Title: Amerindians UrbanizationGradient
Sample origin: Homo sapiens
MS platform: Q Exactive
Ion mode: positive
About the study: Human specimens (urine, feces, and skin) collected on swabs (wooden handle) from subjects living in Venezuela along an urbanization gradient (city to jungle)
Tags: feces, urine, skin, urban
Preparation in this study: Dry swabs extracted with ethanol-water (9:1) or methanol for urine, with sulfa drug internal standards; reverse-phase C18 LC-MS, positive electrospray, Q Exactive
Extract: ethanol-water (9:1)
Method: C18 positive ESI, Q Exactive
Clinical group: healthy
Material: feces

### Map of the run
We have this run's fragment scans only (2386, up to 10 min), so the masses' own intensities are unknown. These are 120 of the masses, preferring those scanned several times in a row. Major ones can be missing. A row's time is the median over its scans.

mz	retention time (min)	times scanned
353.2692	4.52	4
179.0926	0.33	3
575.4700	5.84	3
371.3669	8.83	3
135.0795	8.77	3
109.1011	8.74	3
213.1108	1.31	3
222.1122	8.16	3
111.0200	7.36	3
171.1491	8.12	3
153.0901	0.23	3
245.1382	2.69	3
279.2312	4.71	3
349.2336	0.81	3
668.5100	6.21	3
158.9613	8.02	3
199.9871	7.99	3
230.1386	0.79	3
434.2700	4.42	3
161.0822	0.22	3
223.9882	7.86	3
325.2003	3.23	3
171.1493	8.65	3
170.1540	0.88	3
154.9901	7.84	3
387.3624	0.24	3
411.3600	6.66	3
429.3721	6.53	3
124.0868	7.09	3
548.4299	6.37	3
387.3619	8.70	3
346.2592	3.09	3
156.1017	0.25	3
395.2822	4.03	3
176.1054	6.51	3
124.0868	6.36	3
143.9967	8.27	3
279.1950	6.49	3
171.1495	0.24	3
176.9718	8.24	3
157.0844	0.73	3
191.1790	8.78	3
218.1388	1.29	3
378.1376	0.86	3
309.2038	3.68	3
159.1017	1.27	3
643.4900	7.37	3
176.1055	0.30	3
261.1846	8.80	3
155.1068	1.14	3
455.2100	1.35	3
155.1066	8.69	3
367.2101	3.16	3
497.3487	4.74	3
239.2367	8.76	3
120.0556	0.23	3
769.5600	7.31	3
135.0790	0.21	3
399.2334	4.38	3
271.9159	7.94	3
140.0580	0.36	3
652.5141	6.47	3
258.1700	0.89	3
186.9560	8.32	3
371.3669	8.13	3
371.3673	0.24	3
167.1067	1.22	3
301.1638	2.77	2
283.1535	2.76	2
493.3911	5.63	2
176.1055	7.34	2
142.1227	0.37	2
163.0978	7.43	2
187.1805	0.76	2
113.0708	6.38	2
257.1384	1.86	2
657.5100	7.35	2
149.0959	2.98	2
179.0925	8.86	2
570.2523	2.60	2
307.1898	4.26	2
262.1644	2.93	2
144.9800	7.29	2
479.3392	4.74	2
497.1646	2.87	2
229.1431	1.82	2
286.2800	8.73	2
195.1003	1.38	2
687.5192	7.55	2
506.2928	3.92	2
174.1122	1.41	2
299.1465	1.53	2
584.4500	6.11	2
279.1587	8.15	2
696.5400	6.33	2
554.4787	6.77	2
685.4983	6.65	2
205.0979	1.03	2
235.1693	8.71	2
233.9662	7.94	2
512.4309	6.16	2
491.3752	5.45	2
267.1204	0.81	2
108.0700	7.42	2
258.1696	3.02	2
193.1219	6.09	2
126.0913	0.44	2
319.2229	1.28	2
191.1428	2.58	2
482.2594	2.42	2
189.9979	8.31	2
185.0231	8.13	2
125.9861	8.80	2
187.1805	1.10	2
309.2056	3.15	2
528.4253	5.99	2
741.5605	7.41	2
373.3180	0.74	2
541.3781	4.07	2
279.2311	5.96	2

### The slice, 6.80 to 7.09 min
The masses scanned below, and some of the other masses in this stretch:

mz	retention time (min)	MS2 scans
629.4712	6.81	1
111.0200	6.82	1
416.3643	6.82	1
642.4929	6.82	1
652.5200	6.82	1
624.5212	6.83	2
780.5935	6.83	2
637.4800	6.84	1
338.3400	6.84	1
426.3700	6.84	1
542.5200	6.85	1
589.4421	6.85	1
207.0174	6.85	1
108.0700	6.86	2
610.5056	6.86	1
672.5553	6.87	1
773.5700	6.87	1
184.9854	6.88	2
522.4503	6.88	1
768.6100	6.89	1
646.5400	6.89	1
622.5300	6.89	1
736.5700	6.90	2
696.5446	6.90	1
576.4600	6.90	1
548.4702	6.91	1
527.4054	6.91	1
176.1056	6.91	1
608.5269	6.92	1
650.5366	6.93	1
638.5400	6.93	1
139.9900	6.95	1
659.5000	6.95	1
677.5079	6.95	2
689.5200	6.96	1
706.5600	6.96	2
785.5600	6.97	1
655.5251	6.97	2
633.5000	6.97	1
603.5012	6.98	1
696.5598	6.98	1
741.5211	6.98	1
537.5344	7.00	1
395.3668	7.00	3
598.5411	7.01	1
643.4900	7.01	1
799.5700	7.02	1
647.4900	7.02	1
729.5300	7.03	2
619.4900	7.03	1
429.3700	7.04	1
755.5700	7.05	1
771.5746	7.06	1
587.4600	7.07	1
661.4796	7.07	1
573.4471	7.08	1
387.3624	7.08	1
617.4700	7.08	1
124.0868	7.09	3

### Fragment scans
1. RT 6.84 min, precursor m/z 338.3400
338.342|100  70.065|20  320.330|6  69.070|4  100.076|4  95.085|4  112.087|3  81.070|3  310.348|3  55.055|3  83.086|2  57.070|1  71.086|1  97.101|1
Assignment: Best ion formula, uncertain: C22H44NO+. Confidence 0.80.
Assigned peaks: 338.342 precursor | 320.330 C22H42N+ (loss of H2O) | 310.348 C21H44N+ (loss of CO) | 100.076 C5H10NO+ | 97.101 C7H13+ | 95.085 C7H11+ | 83.086 C6H11+ | 81.070 C6H9+ | 71.086 C5H11+ | 70.065 C4H8N+ | 69.070 C5H9+ | 57.070 C4H9+ | 55.055 C4H7+

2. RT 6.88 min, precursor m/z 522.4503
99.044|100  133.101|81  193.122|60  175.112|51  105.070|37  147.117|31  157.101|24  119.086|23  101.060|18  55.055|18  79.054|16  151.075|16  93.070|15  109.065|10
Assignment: Tentative formulas, best first: C32H60NO4+ 0.77. Assuming C32H60NO4+: assigned ions: 193.122 C12H17O2+, 175.112 C12H15O+, 157.101 C12H13+, 151.075 C9H11O2+, 119.086 C9H11+, 109.065 C7H9O+, 105.070 C8H9+, 101.060 C5H9O2+, 99.044 C5H7O2+, 93.070 C7H9+, 79.054 C6H7+, 55.055 C4H7+. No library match.

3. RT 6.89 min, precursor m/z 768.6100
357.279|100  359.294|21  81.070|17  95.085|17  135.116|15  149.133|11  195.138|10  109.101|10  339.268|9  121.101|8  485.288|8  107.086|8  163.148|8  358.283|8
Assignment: Tentatively CC(CCC(=O)O)C1CCC2C3CCC4CC(OC(=O)CCC(C)C5CCC6C7C(O)CC8CC(O)CCC8(C)C7CCC56C)CCC4(C)C3CCC12C or a related isomer (C48H78O6, [M+NH4]+). Confidence 0.52.
Ranked candidates for C48H78O6 [M+NH4]+: CC(CCC(=O)O)C1CCC2C3CCC4CC(OC(=O)CCC(C)C5CCC6C7C(O)CC8CC(O)CCC8(C)C7CCC56C)CCC4(C)C3CCC12C, p=6% | CC(CCC(=O)O)C1CCC2C3CCC4CC(OC(=O)CCC(C)C5CCC6C7CC(O)C8CC(O)CCC8(C)C7CCC56C)CCC4(C)C3CCC12C, p=5% | CC(CCC(=O)OC1CCC2(C)C(C1)CC(O)C1C2CCC2(C)C(C(C)CCC(=O)O)CCC12)C1CCC2C3C(O)CC4CCCCC4(C)C3CCC12C, p=4% | not listed, p=85%
Assigned peaks: 485.288 C29H41O6+ | 359.294 C24H39O2+ | 357.279 C24H37O2+ | 339.268 C24H35O+ | 195.138 C12H19O2+ | 163.148 C12H19+ | 149.133 C11H17+ | 109.101 C8H13+ | 107.086 C8H11+ | 95.085 C7H11+ | 81.070 C6H9+

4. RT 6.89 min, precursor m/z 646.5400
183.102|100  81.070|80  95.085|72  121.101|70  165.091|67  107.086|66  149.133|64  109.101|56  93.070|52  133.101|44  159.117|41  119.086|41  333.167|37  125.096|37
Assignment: Best ion formula, uncertain: C40H72NO5+. Confidence 0.78.
Assigned peaks: 183.102 C10H15O3+ | 165.091 C10H13O2+ | 159.117 C12H15+ | 149.133 C11H17+ | 119.086 C9H11+ | 109.101 C8H13+ | 107.086 C8H11+ | 95.085 C7H11+ | 93.070 C7H9+ | 81.070 C6H9+

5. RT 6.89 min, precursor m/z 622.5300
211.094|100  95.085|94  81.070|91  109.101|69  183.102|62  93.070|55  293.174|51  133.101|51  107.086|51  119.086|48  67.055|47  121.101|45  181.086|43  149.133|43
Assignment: Small ions: 149.133 C11H17+, 119.086 C9H11+, 109.101 C8H13+, 107.086 C8H11+, 95.085 C7H11+, 93.070 C7H9+, 81.070 C6H9+, 67.055 C5H7+. No confident formula. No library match.

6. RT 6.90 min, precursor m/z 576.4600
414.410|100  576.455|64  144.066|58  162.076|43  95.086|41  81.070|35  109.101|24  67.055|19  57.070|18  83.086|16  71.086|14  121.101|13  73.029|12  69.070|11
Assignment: Losses from the precursor: C6H10O5 to 414.410. Tentative formulas, best first: C35H62NO5+ 0.72. Assuming C35H62NO5+: fragment formulas: 414.410 C29H52N+, 162.076 C6H12NO4+, 109.101 C8H13+, 95.086 C7H11+, 83.086 C6H11+, 81.070 C6H9+, 73.029 C3H5O2+, 71.086 C5H11+, 69.070 C5H9+, 67.055 C5H7+, 57.070 C4H9+. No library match.

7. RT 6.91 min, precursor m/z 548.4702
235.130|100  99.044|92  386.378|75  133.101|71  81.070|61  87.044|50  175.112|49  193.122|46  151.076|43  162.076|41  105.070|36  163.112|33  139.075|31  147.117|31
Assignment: Small ions: 105.070 C8H9+, 87.044 C4H7O2+, 81.070 C6H9+. No confident formula. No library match.

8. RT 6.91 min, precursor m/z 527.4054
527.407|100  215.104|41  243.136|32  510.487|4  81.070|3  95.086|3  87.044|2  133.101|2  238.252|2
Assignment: Small ions: 95.086 C7H11+, 87.044 C4H7O2+, 81.070 C6H9+. No confident formula. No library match.

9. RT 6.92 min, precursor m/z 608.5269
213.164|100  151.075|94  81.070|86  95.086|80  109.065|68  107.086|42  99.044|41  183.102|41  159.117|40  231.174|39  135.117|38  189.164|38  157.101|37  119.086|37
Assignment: Small ions: 159.117 C12H15+, 157.101 C12H13+, 119.086 C9H11+, 107.086 C8H11+, 95.086 C7H11+, 81.070 C6H9+. Tentative formulas, best first: C37H70NO5+ 0.37. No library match.

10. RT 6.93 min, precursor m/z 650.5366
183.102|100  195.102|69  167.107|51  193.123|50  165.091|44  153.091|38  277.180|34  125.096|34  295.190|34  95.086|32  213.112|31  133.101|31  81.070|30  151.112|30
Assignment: Small ions: 95.086 C7H11+, 81.070 C6H9+. Tentative formulas, best first: C39H72NO6+ 0.49. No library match.

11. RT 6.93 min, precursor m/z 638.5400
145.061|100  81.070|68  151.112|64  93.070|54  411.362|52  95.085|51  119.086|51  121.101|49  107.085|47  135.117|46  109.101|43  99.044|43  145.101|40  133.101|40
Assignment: Small ions: 145.061 C5H9N2O3+, 119.086 C9H11+, 109.101 C8H13+, 107.085 C8H11+, 95.085 C7H11+, 93.070 C7H9+, 81.070 C6H9+. No confident formula. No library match.

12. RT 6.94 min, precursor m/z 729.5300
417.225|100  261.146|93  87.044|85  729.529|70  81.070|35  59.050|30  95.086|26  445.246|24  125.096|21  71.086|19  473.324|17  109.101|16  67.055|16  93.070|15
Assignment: Small ions: 109.101 C8H13+, 95.086 C7H11+, 93.070 C7H9+, 87.044 C4H7O2+, 81.070 C6H9+, 71.086 C5H11+, 67.055 C5H7+, 59.050 C3H7O+. No confident formula. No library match.

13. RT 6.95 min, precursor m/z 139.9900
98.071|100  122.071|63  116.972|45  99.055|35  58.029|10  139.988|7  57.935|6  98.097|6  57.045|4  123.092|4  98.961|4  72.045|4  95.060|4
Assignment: No confident formula. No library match.

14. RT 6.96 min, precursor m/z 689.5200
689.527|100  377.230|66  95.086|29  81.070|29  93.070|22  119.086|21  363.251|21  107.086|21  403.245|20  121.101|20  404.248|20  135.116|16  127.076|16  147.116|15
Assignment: Small ions: 119.086 C9H11+, 107.086 C8H11+, 95.086 C7H11+, 93.070 C7H9+, 81.070 C6H9+. Tentative formulas, best first: C37H74N2O7P+ 0.12. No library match.

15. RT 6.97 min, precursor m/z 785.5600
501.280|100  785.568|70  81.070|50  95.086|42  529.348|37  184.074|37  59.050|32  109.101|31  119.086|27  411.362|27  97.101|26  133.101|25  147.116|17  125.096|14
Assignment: Small ions: 119.086 C9H11+, 109.101 C8H13+, 97.101 C7H13+, 95.086 C7H11+, 81.070 C6H9+, 59.050 C3H7O+. No confident formula. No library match.

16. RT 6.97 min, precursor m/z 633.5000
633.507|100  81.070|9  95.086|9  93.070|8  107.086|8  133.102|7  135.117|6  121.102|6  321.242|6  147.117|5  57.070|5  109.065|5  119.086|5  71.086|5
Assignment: Small ions: 119.086 C9H11+, 109.065 C7H9O+, 107.086 C8H11+, 95.086 C7H11+, 93.070 C7H9+, 81.070 C6H9+, 71.086 C5H11+, 57.070 C4H9+. Tentative formulas, best first: C39H70O4P+ 0.15. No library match.

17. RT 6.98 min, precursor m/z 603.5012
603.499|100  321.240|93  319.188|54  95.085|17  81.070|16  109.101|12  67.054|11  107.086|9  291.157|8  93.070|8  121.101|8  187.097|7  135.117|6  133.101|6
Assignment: Best ion formula, uncertain: C38H67O5+. A better scan would help confirm this.

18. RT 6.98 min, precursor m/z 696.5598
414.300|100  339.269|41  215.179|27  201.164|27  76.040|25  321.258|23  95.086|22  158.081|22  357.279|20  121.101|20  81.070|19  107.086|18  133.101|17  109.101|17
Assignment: Small ions: 109.101 C8H13+, 107.086 C8H11+, 95.086 C7H11+, 81.070 C6H9+, 76.040 C2H6NO2+. Tentative formulas, best first: C44H74NO5+ 0.13. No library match.

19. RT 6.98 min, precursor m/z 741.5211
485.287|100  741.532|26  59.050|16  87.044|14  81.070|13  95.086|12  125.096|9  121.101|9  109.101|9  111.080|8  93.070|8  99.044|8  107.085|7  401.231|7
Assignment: Small ions: 109.101 C8H13+, 107.085 C8H11+, 95.086 C7H11+, 93.070 C7H9+, 87.044 C4H7O2+, 81.070 C6H9+, 59.050 C3H7O+. Tentative formulas, best first: C45H74O6P+ 0.18. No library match.

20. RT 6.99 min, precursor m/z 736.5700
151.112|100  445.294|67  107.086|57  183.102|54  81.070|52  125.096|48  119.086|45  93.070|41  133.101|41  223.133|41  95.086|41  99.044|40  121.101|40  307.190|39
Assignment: A weak lead: HexCer 35:1;O2, C41H79NO8, [M+Na]+. This ion alone may not settle the call. Confidence 0.56.
Assigned peaks: 223.133 C13H19O3+ | 183.102 C10H15O3+ | 151.112 C10H15O+ | 119.086 C9H11+ | 107.086 C8H11+ | 99.044 C5H7O2+ | 95.086 C7H11+ | 93.070 C7H9+ | 81.070 C6H9+

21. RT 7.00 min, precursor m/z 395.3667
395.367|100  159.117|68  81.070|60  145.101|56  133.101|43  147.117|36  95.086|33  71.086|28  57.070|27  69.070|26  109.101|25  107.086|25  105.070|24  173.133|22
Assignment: Small ions: 173.133 C13H17+, 159.117 C12H15+, 109.101 C8H13+, 107.086 C8H11+, 105.070 C8H9+, 95.086 C7H11+, 81.070 C6H9+, 71.086 C5H11+, 69.070 C5H9+, 57.070 C4H9+. No confident formula. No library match.

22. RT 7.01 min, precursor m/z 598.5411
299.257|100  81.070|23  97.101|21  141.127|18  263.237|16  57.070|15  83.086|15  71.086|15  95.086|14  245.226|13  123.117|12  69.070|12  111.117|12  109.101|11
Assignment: C36H72NO5+; most likely C36H68O5 as [M+NH4]+. No structure assigned. Confidence 0.87.
Assigned peaks: 299.257 C18H35O3+ | 263.237 C18H31O+ | 245.226 C18H29+ | 141.127 C9H17O+ | 123.117 C9H15+ | 111.117 C8H15+ | 109.101 C8H13+ | 97.101 C7H13+ | 95.086 C7H11+ | 83.086 C6H11+ | 81.070 C6H9+ | 71.086 C5H11+ | 69.070 C5H9+ | 57.070 C4H9+

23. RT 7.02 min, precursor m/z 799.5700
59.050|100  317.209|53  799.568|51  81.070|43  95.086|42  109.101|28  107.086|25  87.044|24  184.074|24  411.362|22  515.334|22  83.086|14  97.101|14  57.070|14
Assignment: Small ions: 109.101 C8H13+, 107.086 C8H11+, 97.101 C7H13+, 95.086 C7H11+, 87.044 C4H7O2+, 83.086 C6H11+, 81.070 C6H9+, 59.050 C3H7O+, 57.070 C4H9+. No confident formula. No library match.

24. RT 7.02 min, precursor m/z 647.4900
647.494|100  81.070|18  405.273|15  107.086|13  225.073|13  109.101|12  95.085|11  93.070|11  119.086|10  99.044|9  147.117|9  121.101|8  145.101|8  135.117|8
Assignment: Small ions: 119.086 C9H11+, 109.101 C8H13+, 107.086 C8H11+, 95.085 C7H11+, 93.070 C7H9+, 81.070 C6H9+. No confident formula. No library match.

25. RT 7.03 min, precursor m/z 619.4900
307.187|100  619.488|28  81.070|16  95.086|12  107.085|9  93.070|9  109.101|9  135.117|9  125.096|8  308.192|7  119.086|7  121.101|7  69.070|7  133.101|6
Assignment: Best ion formula, uncertain: C36H68NaO6+. Confidence 0.63.
Assigned peaks: 619.488 precursor | 307.187 C16H28NaO4+ | 119.086 C9H11+ | 109.101 C8H13+ | 107.085 C8H11+ | 95.086 C7H11+ | 93.070 C7H9+ | 81.070 C6H9+ | 69.070 C5H9+

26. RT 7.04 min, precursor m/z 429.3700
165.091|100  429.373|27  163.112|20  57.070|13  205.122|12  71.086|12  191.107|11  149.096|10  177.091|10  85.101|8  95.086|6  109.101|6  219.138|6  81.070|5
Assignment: The ion is C29H49O2+. Confidence 0.99. Class: Prenol lipids.
Ranked candidates: Cc1c(C)c2c(c(C)c1O)C=CC(C)(CCCC(C)CCCC(C)CCCC(C)C)O2 as [M+H]+, p=12% | Tocopherylquinone, CC1=C(C)C(=O)C(CCC(C)(O)CCCC(C)CCCC(C)CCCC(C)C)=C(C)C1=O as [M+H-H2O]+, p=9% | Cc1c(C)c2c(c(C)c1O)CCC(C)(CCCC(C)CCCC(C)CCCC(C)(C)O)O2 as [M+H-H2O]+, p=4% | 13-hydroxy-alpha-tocopherol, Cc1c(C)c2c(c(C)c1O)CCC(C)(CCCC(C)CCCC(C)CCCC(C)CO)O2 as [M+H-H2O]+, p=3% | not listed, p=72%
Assigned peaks: 429.373 precursor | 219.138 C14H19O2+ | 205.122 C13H17O2+ | 191.107 C12H15O2+ | 177.091 C11H13O2+ | 165.091 C10H13O2+ | 163.112 C11H15O+ | 149.096 C10H13O+ | 109.101 C8H13+ | 95.086 C7H11+ | 85.101 C6H13+ | 81.070 C6H9+ | 71.086 C5H11+ | 57.070 C4H9+

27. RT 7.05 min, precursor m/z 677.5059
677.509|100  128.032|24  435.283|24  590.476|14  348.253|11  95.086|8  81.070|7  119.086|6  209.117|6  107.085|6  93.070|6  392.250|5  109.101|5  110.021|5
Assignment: Tentatively CC(C)CCCCCCCCCCCC(=O)OC(CCCCCCCCCCCC(C)C)CC(=O)NCC(=O)NC(CO)C(=O)O or a related isomer (C37H70N2O7, [M+Na]+). Confidence 0.50.
Ranked candidates for C37H70N2O7 [M+Na]+: CC(C)CCCCCCCCCCCC(=O)OC(CCCCCCCCCCCC(C)C)CC(=O)NCC(=O)NC(CO)C(=O)O, p=34% | NAGlySer 15:0/17:0, CCCCCCCCCCCCCCC(=O)OC(CCCCCCCC)CCCCCCCC(=O)NCC(=O)NC(CO)C(=O)O, p=8% | CCCC(C)CCCCCCCCCC(CC(=O)NCC(=O)NC(CO)C(=O)O)OC(=O)CCCCCCCCCCCC(C)C, p=4% | not listed, p=54%
Assigned peaks: 677.509 precursor | 435.283 C22H40N2NaO5+ | 209.117 C12H17O3+ | 128.032 C3H7NNaO3+ | 119.086 C9H11+ | 110.021 C3H5NNaO2+ | 109.101 C8H13+ | 107.085 C8H11+ | 95.086 C7H11+ | 93.070 C7H9+ | 81.070 C6H9+

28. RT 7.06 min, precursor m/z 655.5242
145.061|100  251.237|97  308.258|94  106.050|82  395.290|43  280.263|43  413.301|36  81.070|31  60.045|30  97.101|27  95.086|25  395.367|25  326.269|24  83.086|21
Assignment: Appears at about the same time as scan 27, and together they fit one molecule, C37H70N2O7, as [M+Na]+ there and [M+H]+ here. That would make the ion C37H71N2O7+.
Assigned peaks: 413.301 C22H41N2O5+ | 395.290 C22H39N2O4+ | 326.269 C19H36NO3+ | 308.258 C19H34NO2+ | 280.263 C18H34NO+ | 251.237 C17H31O+ | 145.061 C5H9N2O3+ | 106.050 C3H8NO3+ | 97.101 C7H13+ | 95.086 C7H11+ | 83.086 C6H11+ | 81.070 C6H9+ | 60.045 C2H6NO+

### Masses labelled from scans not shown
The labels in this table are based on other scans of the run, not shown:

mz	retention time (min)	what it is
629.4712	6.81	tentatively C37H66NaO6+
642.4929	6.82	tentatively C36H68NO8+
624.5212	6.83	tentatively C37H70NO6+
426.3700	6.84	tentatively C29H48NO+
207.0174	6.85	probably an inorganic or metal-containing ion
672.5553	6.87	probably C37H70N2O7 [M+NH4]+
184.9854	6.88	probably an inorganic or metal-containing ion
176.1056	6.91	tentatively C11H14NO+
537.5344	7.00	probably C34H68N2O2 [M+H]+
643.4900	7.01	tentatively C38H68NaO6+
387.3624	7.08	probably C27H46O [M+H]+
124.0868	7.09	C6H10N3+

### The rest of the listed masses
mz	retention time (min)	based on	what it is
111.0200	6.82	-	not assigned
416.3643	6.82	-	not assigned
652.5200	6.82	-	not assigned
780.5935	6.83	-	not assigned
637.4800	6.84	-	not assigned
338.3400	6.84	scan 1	tentatively C22H44NO+
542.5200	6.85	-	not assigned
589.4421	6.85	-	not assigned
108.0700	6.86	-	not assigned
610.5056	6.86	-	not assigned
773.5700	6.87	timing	probably [M+Na]+ of the molecule that gives 768.6100 (C48H78O6)
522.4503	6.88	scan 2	not assigned
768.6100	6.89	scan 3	tentatively CC(CCC(=O)O)C1CCC2C3CCC4CC(OC(=O)CCC(C)C5CCC6C7C(O)CC8CC(O)CCC8(C)C7CCC56C)CCC4(C)C3CCC12C or an isomer, C48H78O6 [M+NH4]+
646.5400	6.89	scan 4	tentatively C40H72NO5+
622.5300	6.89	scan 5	not assigned
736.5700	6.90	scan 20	tentatively HexCer 35:1;O2, C41H79NO8 [M+Na]+
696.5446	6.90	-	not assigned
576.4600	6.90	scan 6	not assigned
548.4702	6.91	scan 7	not assigned
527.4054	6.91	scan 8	not assigned
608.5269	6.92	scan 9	not assigned
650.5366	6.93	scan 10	not assigned
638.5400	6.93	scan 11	not assigned
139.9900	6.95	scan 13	not assigned
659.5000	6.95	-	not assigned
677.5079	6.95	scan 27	tentatively CC(C)CCCCCCCCCCCC(=O)OC(CCCCCCCCCCCC(C)C)CC(=O)NCC(=O)NC(CO)C(=O)O or an isomer, C37H70N2O7 [M+Na]+
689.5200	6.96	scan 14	not assigned
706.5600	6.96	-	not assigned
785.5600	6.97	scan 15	not assigned
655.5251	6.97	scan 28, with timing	probably [M+H]+ of the molecule that gives 677.5079 (C37H70N2O7)
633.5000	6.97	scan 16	not assigned
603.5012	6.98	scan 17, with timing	tentatively C38H67O5+, though it may just be [M+Na]+ of the molecule that gives 598.5411 (C36H68O5)
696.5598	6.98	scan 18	not assigned
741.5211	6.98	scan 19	not assigned
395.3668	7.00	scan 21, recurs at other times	not assigned (perhaps background, or a peak's tail)
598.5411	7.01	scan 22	probably C36H68O5 [M+NH4]+
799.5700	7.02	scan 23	not assigned
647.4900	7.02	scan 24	not assigned
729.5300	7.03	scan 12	not assigned
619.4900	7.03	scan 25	tentatively C36H68NaO6+
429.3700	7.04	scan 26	C29H49O2+
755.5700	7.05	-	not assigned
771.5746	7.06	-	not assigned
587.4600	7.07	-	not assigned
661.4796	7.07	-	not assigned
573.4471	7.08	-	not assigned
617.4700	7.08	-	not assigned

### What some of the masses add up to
- At 6.89 min, 2 masses probably come from one molecule, tentatively CC(CCC(=O)O)C1CCC2C3CCC4CC(OC(=O)CCC(C)C5CCC6C7C(O)CC8CC(O)CCC8(C)C7CCC56C)CCC4(C)C3CCC12C or an isomer (C48H78O6): 768.6100 [M+NH4]+ and 773.5700 [M+Na]+.
- At 6.95 min, 2 masses probably come from one molecule, tentatively CC(C)CCCCCCCCCCCC(=O)OC(CCCCCCCCCCCC(C)C)CC(=O)NCC(=O)NC(CO)C(=O)O or an isomer (C37H70N2O7): 677.5079 [M+Na]+ and 655.5251 [M+H]+.